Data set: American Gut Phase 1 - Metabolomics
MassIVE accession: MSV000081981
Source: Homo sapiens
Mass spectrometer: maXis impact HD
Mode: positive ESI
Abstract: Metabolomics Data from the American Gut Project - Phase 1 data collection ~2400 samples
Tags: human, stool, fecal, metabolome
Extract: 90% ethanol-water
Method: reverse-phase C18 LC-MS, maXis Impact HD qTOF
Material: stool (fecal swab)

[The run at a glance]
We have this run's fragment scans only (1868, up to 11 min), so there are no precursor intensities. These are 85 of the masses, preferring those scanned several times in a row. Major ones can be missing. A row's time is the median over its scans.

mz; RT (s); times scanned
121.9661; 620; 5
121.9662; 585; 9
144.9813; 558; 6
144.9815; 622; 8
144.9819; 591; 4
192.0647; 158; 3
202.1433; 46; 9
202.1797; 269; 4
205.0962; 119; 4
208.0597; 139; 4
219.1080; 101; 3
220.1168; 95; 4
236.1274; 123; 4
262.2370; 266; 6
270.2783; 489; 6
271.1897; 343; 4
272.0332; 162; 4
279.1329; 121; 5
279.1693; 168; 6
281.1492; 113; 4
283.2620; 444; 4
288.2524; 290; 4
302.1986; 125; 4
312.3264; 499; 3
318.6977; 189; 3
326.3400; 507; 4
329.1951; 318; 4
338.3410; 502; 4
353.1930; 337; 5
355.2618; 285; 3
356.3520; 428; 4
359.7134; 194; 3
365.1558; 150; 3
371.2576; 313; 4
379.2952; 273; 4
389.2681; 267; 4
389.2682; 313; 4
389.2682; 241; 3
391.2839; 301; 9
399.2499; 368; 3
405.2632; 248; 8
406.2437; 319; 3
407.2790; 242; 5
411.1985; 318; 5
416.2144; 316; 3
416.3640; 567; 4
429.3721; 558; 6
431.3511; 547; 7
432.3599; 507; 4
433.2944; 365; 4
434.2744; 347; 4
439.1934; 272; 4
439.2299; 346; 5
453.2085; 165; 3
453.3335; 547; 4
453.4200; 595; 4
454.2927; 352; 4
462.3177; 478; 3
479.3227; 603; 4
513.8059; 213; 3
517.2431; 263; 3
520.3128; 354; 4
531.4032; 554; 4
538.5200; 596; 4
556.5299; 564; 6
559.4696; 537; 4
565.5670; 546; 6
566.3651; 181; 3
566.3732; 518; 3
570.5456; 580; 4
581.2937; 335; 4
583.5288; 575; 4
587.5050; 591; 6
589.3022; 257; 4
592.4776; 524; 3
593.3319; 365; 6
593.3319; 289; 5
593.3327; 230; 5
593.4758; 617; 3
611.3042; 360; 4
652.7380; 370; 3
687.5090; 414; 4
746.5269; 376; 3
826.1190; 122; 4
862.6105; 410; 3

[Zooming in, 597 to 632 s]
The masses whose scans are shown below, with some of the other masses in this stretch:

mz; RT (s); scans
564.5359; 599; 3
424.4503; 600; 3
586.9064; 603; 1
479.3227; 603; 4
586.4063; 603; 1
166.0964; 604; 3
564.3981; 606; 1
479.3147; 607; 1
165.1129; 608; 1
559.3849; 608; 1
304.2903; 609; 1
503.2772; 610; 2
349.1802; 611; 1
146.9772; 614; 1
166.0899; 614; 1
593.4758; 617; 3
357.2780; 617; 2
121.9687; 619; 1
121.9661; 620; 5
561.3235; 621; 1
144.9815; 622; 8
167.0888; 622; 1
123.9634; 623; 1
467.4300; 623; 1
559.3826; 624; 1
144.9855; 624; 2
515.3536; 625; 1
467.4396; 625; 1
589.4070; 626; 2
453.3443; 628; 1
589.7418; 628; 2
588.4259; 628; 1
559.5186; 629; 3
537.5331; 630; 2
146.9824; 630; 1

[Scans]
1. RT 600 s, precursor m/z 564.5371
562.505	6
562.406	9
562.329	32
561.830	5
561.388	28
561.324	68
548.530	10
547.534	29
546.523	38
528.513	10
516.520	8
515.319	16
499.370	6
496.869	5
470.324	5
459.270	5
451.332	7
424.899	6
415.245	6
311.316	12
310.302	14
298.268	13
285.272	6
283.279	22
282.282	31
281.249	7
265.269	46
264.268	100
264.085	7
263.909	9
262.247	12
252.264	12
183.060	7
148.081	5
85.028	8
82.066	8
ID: Ion formula C36H70NO3+; adduct and structure open. This scan alone may not settle the call. Some main peaks are unassigned, so the spectrum may be mixed.

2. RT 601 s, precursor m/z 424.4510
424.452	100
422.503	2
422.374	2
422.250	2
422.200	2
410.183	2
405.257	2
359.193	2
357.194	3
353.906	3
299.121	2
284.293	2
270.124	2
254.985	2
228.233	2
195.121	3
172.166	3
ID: Tentative composition C28H58NO+. This scan alone may not settle the call.

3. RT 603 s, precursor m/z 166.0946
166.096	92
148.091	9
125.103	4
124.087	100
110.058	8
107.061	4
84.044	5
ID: C8H12N3O+; most likely C8H11N3O as [M+H]+. No structure assigned. Confidence 0.88.
Candidates for C8H11N3O [M+H]+, with the chance of each:
- CC(=O)Nc1ccc(C)c(N)n1 (in silico): 0.08
- CC(=O)Nc1cc(C)cc(N)n1 (in silico): 0.04
- CC(=O)Nc1nc(N)ccc1C (in silico): 0.03
- not listed: 0.85
Fragment ions:
- m/z 84.044 C4H6NO+ (loss of C4H6N2)
- m/z 124.087 C6H10N3+ (loss of C2H2O)
- m/z 166.096 C8H12N3O+ precursor

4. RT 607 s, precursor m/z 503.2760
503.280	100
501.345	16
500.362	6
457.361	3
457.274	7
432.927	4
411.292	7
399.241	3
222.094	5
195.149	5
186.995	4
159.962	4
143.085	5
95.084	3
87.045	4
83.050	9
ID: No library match. No confident formula. Small ions: 143.085 C11H11+, 83.050 C5H7O+.

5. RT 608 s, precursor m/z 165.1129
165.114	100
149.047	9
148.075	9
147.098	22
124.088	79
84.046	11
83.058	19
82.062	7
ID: Ion formula C8H13N4+; adduct and structure open. This scan alone may not settle the call.

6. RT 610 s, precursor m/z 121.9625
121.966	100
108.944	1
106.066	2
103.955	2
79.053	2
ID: Likely inorganic or metal-containing ion. This scan alone may not settle the call. Confidence 0.69.

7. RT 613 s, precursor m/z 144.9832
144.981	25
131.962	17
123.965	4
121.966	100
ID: Tentative composition C5H2N2NaS+. This scan alone may not settle the call. Some main peaks are unassigned, so the spectrum may be mixed.

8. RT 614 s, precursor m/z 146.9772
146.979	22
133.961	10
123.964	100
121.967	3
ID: Likely inorganic or metal-containing ion. Confidence 0.80.

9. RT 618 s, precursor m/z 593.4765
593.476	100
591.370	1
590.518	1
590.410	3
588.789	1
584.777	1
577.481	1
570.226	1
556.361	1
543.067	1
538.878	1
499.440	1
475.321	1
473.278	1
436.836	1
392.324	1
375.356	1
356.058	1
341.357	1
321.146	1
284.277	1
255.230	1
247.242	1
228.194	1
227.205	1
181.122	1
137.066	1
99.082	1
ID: Tentative composition C36H65O6+. This scan alone may not settle the call.

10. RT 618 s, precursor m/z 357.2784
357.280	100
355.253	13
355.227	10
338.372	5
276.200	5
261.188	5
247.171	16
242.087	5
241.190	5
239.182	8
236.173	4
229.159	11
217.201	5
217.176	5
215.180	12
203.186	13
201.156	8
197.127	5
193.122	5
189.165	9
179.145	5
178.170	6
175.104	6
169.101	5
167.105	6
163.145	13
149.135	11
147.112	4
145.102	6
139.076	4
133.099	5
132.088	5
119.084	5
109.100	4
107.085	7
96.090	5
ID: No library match. No confident formula. Small ions: 169.101 C13H13+, 147.112 C6H15N2O2+, 139.076 C8H11O2+, 109.100 C8H13+, 107.085 C8H11+.

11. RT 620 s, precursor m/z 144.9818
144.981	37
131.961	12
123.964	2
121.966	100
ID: Likely inorganic or metal-containing ion. Confidence 0.80.

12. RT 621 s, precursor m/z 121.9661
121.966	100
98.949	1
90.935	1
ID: Likely inorganic or metal-containing ion. This scan alone may not settle the call. Confidence 0.73.

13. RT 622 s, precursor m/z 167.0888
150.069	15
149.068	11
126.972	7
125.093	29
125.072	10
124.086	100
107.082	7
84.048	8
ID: Tentative composition C9H12NO2+. The selected precursor is its M+1 isotope peak.

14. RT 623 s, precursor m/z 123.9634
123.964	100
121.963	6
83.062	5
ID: Likely inorganic or metal-containing ion. This scan alone may not settle the call. Confidence 0.74.

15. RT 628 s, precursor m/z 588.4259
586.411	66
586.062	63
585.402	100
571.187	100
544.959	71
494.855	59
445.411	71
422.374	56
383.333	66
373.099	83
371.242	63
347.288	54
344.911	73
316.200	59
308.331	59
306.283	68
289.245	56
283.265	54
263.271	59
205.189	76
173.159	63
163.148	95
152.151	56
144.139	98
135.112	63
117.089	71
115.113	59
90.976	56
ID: Tentative composition C35H58NO6+.

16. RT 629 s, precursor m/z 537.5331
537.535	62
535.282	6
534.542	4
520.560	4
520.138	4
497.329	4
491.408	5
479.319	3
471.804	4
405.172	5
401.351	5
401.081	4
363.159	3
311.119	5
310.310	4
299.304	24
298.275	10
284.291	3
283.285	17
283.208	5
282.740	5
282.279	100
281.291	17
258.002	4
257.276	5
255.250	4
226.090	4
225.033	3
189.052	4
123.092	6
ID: [M+H]+ of C34H68N2O2; a weak lead is N-[2-(hexadecanoylamino)ethyl]hexadecanamide, CCCCCCCCCCCCCCCC(=O)NCCNC(=O)CCCCCCCCCCCCCCC or something close to it. Confidence 0.68.
Fragment ions:
- m/z 123.092 C7H11N2+
- m/z 282.279 C18H36NO+
- m/z 298.275 C18H36NO2+
- m/z 299.304 C18H39N2O+
- m/z 310.310 C20H40NO+
- m/z 537.535 C34H69N2O2+ precursor

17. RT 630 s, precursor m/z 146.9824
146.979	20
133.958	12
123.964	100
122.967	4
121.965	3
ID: Likely inorganic or metal-containing ion. Confidence 0.80.

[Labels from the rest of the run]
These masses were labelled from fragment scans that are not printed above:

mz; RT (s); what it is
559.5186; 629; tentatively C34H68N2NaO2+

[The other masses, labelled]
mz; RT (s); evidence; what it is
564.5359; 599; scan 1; probably C36H70NO3+ (the spectrum may be mixed)
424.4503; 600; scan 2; tentatively C28H58NO+
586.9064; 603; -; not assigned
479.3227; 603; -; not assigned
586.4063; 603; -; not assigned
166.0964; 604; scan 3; probably C8H11N3O [M+H]+
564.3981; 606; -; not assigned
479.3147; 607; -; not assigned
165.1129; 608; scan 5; probably C8H13N4+
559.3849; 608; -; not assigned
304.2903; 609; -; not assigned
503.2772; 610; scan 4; not assigned
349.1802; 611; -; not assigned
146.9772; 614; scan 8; probably an inorganic or metal-containing ion
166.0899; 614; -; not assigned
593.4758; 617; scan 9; tentatively C36H65O6+
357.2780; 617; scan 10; not assigned
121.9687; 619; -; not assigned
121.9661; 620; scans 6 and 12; probably an inorganic or metal-containing ion
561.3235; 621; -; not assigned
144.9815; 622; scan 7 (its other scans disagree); tentatively C5H2N2NaS+ (the spectrum may be mixed)
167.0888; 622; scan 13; perhaps an isotope peak of C9H12NO2+
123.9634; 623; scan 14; probably an inorganic or metal-containing ion
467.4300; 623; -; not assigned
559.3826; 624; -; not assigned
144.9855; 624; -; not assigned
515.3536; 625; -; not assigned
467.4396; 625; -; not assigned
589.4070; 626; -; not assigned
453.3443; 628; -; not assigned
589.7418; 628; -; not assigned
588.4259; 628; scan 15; tentatively C35H58NO6+
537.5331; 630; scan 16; tentatively N-[2-(hexadecanoylamino)ethyl]hexadecanamide or an isomer, C34H68N2O2 [M+H]+, usually a lab contaminant
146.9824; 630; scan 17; probably an inorganic or metal-containing ion